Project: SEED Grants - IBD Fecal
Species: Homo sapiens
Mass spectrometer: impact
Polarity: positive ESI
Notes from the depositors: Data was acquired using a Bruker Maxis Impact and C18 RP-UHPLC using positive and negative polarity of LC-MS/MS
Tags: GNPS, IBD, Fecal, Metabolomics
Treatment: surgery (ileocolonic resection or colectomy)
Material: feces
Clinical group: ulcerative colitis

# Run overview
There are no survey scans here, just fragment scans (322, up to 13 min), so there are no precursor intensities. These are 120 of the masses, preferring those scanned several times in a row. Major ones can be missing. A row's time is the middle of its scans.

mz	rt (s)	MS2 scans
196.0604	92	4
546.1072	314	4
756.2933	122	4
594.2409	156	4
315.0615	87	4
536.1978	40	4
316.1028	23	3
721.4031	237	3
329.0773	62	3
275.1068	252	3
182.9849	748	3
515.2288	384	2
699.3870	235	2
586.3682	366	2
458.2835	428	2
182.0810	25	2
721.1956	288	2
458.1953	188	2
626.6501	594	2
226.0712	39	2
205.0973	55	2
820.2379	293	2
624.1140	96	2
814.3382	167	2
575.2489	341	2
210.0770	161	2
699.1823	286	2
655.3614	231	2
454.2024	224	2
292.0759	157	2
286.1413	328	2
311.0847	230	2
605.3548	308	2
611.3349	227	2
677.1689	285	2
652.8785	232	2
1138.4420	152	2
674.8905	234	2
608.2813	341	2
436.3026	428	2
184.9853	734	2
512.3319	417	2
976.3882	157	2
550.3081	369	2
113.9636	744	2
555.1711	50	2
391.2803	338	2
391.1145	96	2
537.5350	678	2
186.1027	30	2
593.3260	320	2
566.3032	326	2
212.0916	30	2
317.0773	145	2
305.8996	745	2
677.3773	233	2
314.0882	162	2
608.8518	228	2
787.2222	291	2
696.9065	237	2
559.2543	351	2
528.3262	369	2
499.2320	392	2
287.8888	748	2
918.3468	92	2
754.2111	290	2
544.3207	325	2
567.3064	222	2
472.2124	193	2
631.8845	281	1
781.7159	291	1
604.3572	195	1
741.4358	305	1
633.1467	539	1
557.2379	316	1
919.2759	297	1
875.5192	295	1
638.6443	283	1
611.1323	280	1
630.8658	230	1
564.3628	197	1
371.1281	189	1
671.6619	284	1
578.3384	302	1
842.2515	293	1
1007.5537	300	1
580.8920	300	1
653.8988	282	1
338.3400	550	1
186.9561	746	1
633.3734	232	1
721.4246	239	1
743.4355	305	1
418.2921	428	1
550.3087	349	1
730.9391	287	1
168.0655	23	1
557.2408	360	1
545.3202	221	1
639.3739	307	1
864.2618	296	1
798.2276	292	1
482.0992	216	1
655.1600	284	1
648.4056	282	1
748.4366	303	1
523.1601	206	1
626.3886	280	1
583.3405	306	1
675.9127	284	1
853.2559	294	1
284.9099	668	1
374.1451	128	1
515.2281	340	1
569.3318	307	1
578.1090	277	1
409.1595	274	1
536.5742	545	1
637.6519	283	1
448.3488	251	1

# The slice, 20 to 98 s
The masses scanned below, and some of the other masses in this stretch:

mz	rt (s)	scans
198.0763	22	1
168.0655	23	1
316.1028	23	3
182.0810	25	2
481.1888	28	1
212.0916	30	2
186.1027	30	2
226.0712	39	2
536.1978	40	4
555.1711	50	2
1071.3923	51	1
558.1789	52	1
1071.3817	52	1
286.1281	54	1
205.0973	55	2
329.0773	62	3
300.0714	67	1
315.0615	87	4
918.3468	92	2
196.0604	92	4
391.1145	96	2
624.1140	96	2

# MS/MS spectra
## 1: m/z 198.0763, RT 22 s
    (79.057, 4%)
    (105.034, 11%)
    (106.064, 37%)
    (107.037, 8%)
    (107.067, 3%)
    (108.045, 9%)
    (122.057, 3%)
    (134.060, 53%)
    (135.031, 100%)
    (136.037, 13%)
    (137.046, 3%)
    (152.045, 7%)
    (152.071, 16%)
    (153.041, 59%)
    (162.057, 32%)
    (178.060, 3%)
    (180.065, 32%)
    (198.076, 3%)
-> Tentatively 2-hydroxy-5-(2-hydroxyethylamino)benzoic acid, O=C(O)c1cc(NCCO)ccc1O (C9H11NO4, [M+H]+). Likely class: Benzene and substituted derivatives.
Peak assignments: 198.076 C9H12NO4+ precursor; 180.065 C9H10NO3+ (loss of H2O); 152.071 C8H10NO2+ (loss of CH2O2); 134.060 C8H8NO+ (loss of CH2O2 + H2O); 108.045 C6H6NO+ (loss of C3H6O3); 106.064 C7H8N+ (loss of C2H4O4); 105.034 C7H5O+ (loss of C2H7NO3)
Candidates for C9H11NO4 [M+H]+, with the chance of each: 2-hydroxy-5-(2-hydroxyethylamino)benzoic acid, O=C(O)c1cc(NCCO)ccc1O (0.67); something else (0.33)

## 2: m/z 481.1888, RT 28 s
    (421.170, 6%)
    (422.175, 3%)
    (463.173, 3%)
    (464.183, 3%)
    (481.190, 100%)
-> C18H34NaO13+; most likely C18H34O13 as [M+Na]+. No structure assigned. This scan alone may not settle the call.

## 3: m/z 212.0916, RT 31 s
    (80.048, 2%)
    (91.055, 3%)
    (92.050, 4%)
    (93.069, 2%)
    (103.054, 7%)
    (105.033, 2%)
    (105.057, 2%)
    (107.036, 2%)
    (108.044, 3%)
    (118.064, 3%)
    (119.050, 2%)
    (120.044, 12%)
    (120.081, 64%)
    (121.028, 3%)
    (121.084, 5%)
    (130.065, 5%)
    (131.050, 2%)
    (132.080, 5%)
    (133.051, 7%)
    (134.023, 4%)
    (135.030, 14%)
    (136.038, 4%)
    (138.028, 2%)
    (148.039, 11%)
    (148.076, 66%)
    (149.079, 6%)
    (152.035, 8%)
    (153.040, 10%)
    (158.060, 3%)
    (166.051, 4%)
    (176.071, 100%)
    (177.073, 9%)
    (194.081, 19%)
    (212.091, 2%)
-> C10H14NO4+; most likely C10H13NO4 as [M+H]+. No structure assigned.
Peak assignments: 212.091 C10H14NO4+ precursor; 194.081 C10H12NO3+ (loss of H2O); 176.071 C10H10NO2+ (loss of 2 H2O); 152.035 C7H6NO3+ (loss of C3H8O); 148.076 C9H10NO+ (loss of CH2O2 + H2O); 148.039 C8H6NO2+; 134.023 C7H4NO2+; 132.080 C9H10N+ (loss of CH4O4); 130.065 C9H8N+; 120.081 C8H10N+ (loss of C2H4O4); 120.044 C7H6NO+ (loss of C3H8O3); 103.054 C8H7+
Candidates for C10H13NO4 [M+H]+, with the chance of each: CC(O)CNc1cc(C(=O)O)ccc1O (0.17); CC(O)CNc1c(O)cccc1C(=O)O (0.10); CC(O)CNc1ccc(O)c(C(=O)O)c1 (in silico) (0.07); something else (0.66)

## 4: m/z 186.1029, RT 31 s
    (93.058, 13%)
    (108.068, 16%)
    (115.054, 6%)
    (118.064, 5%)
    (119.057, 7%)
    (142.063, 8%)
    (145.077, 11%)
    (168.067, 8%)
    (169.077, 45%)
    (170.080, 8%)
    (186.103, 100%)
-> C11H12N3+; most likely C11H11N3 as [M+H]+. No structure assigned.
Peak assignments: 186.103 C11H12N3+ precursor; 169.077 C11H9N2+ (loss of NH3); 118.064 C8H8N+ (loss of C3H4N2); 115.054 C9H7+ (loss of C2H5N3)

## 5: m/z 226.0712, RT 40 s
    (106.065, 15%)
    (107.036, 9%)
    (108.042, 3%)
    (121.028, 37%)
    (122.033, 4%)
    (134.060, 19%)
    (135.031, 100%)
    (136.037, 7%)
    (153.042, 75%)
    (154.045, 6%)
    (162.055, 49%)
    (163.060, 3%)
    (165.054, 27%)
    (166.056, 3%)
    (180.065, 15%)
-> C10H12NO5+; most likely C10H11NO5 as [M+H]+. No structure assigned. Likely class: Carboxylic acids and derivatives.
Peak assignments: 180.065 C9H10NO3+ (loss of CH2O2); 165.054 C9H9O3+ (loss of CH3NO2); 162.055 C9H8NO2+ (loss of CH2O2 + H2O); 134.060 C8H8NO+ (loss of C2H4O4); 121.028 C7H5O2+; 106.065 C7H8N+
Candidates for C10H11NO5 [M+H]+, with the chance of each: CC(Nc1c(O)cccc1C(=O)O)C(=O)O (0.18); CC(Nc1cc(C(=O)O)ccc1O)C(=O)O (0.08); 5-[[(1S)-1-carboxyethyl]amino]-2-hydroxybenzoic acid, CC(Nc1ccc(O)c(C(=O)O)c1)C(=O)O (0.05); something else (0.69)

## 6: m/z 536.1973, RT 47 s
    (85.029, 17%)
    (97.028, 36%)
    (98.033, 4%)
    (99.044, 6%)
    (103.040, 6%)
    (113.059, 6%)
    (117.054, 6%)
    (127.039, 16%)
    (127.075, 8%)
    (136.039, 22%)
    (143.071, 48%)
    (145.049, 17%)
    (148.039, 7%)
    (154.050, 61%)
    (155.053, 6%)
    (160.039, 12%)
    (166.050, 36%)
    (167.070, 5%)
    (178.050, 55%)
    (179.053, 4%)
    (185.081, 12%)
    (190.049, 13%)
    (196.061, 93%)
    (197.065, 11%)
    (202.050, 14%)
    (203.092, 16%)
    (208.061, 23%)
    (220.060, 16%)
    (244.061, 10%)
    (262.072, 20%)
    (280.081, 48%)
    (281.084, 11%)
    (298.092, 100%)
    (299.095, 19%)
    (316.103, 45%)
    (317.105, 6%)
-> C22H34NO14+; most likely C22H33NO14 as [M+H]+. No structure assigned.
Peak assignments: 316.103 C13H18NO8+; 298.092 C13H16NO7+; 280.081 C13H14NO6+; 262.072 C13H12NO5+; 244.061 C13H10NO4+; 220.060 C11H10NO4+; 208.061 C10H10NO4+; 203.092 C9H15O5+; 202.050 C11H8NO3+; 196.061 C9H10NO4+; 190.049 C10H8NO3+; 185.081 C9H13O4+; 178.050 C9H8NO3+; 167.070 C9H11O3+; 166.050 C8H8NO3+; 160.039 C9H6NO2+; 154.050 C7H8NO3+; 148.039 C8H6NO2+; 145.049 C6H9O4+; 143.071 C7H11O3+; 136.039 C7H6NO2+; 127.075 C7H11O2+; 127.039 C6H7O3+; 117.054 C5H9O3+; 113.059 C6H9O2+; 103.040 C4H7O3+; 99.044 C5H7O2+; 97.028 C5H5O2+; 85.029 C4H5O2+

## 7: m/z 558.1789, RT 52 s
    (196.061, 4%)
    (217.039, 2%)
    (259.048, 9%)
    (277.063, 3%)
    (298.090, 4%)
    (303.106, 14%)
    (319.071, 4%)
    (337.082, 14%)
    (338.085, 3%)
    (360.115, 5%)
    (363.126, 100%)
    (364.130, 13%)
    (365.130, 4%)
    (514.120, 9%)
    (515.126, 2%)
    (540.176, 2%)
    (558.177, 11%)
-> C22H33NNaO14+; most likely C22H33NO14 as [M+Na]+. No structure assigned. Another ion of the same compound would help confirm this.
Peak assignments: 558.177 C22H33NNaO14+ precursor; 514.120 C19H25NNaO14+ (loss of C3H8); 360.115 C11H22NO12+

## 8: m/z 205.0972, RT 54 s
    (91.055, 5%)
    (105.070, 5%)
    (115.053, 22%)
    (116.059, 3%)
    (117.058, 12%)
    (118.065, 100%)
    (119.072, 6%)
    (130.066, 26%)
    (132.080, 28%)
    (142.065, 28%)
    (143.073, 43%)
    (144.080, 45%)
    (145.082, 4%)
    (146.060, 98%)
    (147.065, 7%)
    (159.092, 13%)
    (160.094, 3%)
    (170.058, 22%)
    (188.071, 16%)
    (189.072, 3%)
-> Tryptophan, C11H12N2O2, [M+H]+, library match (level 2). SMILES NC(Cc1c[nH]c2ccccc12)C(=O)O.
Peak assignments: 188.071 C11H10NO2+ (loss of NH3); 170.058 C11H8NO+ (loss of H2O + NH3); 159.092 C10H11N2+ tryptophan immonium; 146.060 C9H8NO+ (loss of C2H5NO); 144.080 C10H10N+ (loss of CH3NO2); 142.065 C10H8N+ (loss of CH5NO2); 132.080 C9H10N+ (loss of C2H3NO2); 130.066 C9H8N+ indolylmethyl (quinolinium); 118.065 C8H8N+ (loss of C3H5NO2); 115.053 C9H7+ (loss of C2H6N2O2); 91.055 C7H7+

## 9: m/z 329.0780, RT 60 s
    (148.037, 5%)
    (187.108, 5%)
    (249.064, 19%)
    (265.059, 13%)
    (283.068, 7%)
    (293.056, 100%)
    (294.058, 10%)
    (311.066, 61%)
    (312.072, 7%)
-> C16H13N2O6+; most likely C16H12N2O6 as [M+H]+. No structure assigned.
Peak assignments: 311.066 C16H11N2O5+ (loss of H2O); 293.056 C16H9N2O4+ (loss of 2 H2O); 283.068 C15H11N2O4+ (loss of CH2O2); 265.059 C15H9N2O3+ (loss of CH2O2 + H2O); 249.064 C15H9N2O2+ (loss of CH4O4)
Candidates for C16H12N2O6 [M+H]+, with the chance of each: Actinocin, Cc1c2oc3c(C)ccc(C(=O)O)c3nc-2c(C(=O)O)c(N)c1=O (0.11); something else (0.89)

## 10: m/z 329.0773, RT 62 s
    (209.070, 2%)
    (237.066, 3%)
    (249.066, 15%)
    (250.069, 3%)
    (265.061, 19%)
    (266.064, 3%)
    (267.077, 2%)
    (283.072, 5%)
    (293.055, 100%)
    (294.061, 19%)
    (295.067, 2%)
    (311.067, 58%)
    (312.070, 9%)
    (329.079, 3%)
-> C16H13N2O6+; most likely C16H12N2O6 as [M+H]+. No structure assigned.
Peak assignments: 329.079 C16H13N2O6+ precursor; 311.067 C16H11N2O5+ (loss of H2O); 293.055 C16H9N2O4+ (loss of 2 H2O); 283.072 C15H11N2O4+ (loss of CH2O2); 265.061 C15H9N2O3+ (loss of CH2O2 + H2O); 249.066 C15H9N2O2+ (loss of CH4O4)
Candidates for C16H12N2O6 [M+H]+, with the chance of each: Actinocin, Cc1c2oc3c(C)ccc(C(=O)O)c3nc-2c(C(=O)O)c(N)c1=O (0.11); something else (0.89)

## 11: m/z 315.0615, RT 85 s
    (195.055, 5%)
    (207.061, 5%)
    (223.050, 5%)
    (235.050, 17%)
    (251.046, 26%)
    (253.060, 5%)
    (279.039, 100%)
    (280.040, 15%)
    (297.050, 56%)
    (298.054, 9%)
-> C15H11N2O6+; most likely C15H10N2O6 as [M+H]+. No structure assigned.
Peak assignments: 297.050 C15H9N2O5+ (loss of H2O); 253.060 C14H9N2O3+ (loss of CH2O3); 223.050 C13H7N2O2+ (loss of C2H4O4); 195.055 C12H7N2O+

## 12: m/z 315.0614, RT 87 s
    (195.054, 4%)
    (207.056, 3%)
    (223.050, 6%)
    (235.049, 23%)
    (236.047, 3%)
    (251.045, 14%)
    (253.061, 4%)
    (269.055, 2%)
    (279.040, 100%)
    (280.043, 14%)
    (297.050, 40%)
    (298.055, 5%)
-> C15H11N2O6+; most likely C15H10N2O6 as [M+H]+. No structure assigned.
Peak assignments: 297.050 C15H9N2O5+ (loss of H2O); 223.050 C13H7N2O2+ (loss of C2H4O4); 195.054 C12H7N2O+

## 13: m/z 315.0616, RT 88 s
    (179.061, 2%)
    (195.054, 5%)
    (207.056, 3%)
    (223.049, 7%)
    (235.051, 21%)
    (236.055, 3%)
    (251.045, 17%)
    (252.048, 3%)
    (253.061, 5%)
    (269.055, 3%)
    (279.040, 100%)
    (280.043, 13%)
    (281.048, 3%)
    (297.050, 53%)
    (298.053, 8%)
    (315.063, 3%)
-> C15H11N2O6+; most likely C15H10N2O6 as [M+H]+. No structure assigned.
Peak assignments: 315.063 C15H11N2O6+ precursor; 297.050 C15H9N2O5+ (loss of H2O); 253.061 C14H9N2O3+ (loss of CH2O3); 223.049 C13H7N2O2+ (loss of C2H4O4); 195.054 C12H7N2O+

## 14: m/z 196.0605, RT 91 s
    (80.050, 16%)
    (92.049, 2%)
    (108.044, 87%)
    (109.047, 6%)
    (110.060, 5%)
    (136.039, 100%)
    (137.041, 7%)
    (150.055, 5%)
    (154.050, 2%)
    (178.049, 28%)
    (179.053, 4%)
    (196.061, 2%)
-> The ion is C9H10NO4+. Likely class: Benzene and substituted derivatives.
Peak assignments: 196.061 C9H10NO4+ precursor; 178.049 C9H8NO3+ (loss of H2O); 150.055 C8H8NO2+ (loss of CH2O2); 136.039 C7H6NO2+ (loss of C2H4O2); 110.060 C6H8NO+ (loss of C3H2O3); 108.044 C6H6NO+ (loss of C3H4O3); 80.050 C5H6N+

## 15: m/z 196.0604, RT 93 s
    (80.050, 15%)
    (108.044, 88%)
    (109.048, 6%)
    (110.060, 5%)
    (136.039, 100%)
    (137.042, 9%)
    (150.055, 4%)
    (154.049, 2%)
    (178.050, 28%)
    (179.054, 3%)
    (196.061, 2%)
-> The ion is C9H10NO4+. Likely class: Benzene and substituted derivatives.
Peak assignments: 196.061 C9H10NO4+ precursor; 178.050 C9H8NO3+ (loss of H2O); 150.055 C8H8NO2+ (loss of CH2O2); 136.039 C7H6NO2+ (loss of C2H4O2); 110.060 C6H8NO+ (loss of C3H2O3); 108.044 C6H6NO+ (loss of C3H4O3); 80.050 C5H6N+

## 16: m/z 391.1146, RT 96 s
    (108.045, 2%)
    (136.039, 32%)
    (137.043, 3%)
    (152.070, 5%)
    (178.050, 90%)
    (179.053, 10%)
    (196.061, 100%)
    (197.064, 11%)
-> The ion is C18H19N2O8+. Likely class: Benzene and substituted derivatives.
Peak assignments: 196.061 C9H10NO4+; 178.050 C9H8NO3+; 152.070 C8H10NO2+; 136.039 C7H6NO2+

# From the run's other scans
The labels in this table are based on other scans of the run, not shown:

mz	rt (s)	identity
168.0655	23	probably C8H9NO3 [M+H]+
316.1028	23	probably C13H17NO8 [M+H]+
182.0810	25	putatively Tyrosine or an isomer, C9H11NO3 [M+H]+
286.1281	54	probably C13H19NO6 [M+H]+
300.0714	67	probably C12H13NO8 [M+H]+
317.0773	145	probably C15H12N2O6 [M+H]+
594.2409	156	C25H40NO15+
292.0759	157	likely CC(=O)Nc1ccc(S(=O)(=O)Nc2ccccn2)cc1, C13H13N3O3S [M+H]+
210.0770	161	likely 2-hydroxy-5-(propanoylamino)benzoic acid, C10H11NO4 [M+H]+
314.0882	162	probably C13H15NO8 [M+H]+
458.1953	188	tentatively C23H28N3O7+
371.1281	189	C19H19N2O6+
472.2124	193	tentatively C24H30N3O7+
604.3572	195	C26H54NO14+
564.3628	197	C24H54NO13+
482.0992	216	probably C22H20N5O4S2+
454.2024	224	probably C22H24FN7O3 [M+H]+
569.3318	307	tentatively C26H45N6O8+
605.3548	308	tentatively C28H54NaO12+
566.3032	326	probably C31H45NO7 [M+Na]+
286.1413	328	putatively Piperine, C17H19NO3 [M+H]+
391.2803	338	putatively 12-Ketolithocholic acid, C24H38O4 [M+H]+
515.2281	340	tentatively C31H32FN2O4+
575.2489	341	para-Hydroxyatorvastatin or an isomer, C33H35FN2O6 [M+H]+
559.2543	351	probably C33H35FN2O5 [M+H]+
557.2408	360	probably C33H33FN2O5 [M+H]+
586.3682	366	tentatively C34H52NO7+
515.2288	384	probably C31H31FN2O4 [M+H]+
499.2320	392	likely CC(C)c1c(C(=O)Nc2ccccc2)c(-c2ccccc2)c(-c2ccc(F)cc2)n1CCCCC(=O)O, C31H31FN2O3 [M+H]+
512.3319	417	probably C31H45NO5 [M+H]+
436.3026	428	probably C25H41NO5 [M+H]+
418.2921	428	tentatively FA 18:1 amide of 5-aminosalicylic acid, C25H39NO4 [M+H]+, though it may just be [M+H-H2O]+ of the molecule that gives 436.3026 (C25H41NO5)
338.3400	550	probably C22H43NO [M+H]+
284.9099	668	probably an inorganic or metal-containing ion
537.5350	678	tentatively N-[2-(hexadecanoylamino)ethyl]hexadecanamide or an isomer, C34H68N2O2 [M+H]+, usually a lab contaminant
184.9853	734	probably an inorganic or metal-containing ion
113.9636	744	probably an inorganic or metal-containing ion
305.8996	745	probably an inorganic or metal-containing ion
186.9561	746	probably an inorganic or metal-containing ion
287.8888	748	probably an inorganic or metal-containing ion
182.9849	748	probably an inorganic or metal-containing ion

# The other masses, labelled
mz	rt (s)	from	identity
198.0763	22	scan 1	tentatively 2-hydroxy-5-(2-hydroxyethylamino)benzoic acid, C9H11NO4 [M+H]+
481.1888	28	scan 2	probably C18H34O13 [M+Na]+
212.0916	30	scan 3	probably C10H13NO4 [M+H]+
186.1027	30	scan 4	probably C11H11N3 [M+H]+
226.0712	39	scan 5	probably C10H11NO5 [M+H]+
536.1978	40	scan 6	probably C22H33NO14 [M+H]+
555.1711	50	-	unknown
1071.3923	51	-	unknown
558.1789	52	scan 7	probably C22H33NO14 [M+Na]+
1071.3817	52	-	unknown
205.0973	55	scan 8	putatively Tryptophan, C11H12N2O2 [M+H]+
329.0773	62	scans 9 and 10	probably C16H12N2O6 [M+H]+
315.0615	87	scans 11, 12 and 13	probably C15H10N2O6 [M+H]+
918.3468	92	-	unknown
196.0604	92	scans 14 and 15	C9H10NO4+
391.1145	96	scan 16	C18H19N2O8+
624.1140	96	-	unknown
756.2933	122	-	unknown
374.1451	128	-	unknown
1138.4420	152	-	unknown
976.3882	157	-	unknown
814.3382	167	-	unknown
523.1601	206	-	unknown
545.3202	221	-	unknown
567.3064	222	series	likely an ethoxylated polymer, in a series with steps of C2H4O
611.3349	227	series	likely an ethoxylated polymer, in a series with steps of C2H4O
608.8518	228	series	likely an ethoxylated polymer, in a series with steps of C2H4O
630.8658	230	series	likely an ethoxylated polymer, in a series with steps of C2H4O
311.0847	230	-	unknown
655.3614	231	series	likely an ethoxylated polymer, in a series with steps of C2H4O
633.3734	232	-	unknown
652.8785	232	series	likely an ethoxylated polymer, in a series with steps of C2H4O
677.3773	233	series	likely an ethoxylated polymer, in a series with steps of C2H4O
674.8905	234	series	likely an ethoxylated polymer, in a series with steps of C2H4O
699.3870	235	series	likely an ethoxylated polymer, in a series with steps of C2H4O
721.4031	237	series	likely an ethoxylated polymer, in a series with steps of C2H4O
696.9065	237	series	likely an ethoxylated polymer, in a series with steps of C2H4O
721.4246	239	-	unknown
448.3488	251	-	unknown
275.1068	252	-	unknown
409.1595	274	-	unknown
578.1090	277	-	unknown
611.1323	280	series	likely an ethoxylated polymer, in a series with steps of C2H4O
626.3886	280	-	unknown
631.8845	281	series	likely an ethoxylated polymer, in a series with steps of C2H4O
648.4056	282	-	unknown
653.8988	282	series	likely an ethoxylated polymer, in a series with steps of C2H4O
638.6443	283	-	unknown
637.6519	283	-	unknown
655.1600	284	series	likely an ethoxylated polymer, in a series with steps of C2H4O
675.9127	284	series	likely an ethoxylated polymer, in a series with steps of C2H4O
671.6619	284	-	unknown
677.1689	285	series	likely an ethoxylated polymer, in a series with steps of C2H4O
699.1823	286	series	likely an ethoxylated polymer, in a series with steps of C2H4O
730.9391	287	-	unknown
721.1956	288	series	likely an ethoxylated polymer, in a series with steps of C2H4O
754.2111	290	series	likely an ethoxylated polymer, in a series with steps of C2H4O
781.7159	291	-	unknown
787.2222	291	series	likely an ethoxylated polymer, in a series with steps of C2H4O
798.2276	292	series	likely an ethoxylated polymer, in a series with steps of C2H4O
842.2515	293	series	likely an ethoxylated polymer, in a series with steps of C2H4O
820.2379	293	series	likely an ethoxylated polymer, in a series with steps of C2H4O
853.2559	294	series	likely an ethoxylated polymer, in a series with steps of C2H4O
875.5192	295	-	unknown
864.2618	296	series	likely an ethoxylated polymer, in a series with steps of C2H4O
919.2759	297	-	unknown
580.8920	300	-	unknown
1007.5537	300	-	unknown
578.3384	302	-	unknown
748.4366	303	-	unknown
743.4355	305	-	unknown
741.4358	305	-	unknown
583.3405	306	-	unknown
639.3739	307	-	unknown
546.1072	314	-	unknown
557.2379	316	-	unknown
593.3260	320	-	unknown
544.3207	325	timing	probably [M+H]+ of the molecule that gives 566.3032 (C31H45NO7)
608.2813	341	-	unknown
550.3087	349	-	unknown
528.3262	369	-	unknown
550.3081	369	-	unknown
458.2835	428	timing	probably [M+Na]+ of the molecule that gives 436.3026 (C25H41NO5)
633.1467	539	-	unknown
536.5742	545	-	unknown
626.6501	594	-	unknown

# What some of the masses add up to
- At 326 s, 2 masses probably come from one molecule, C31H45NO7: 566.3032 [M+Na]+ and 544.3207 [M+H]+.
- At 428 s, 2 masses probably come from one molecule, C25H41NO5: 436.3026 [M+H]+ and 458.2835 [M+Na]+.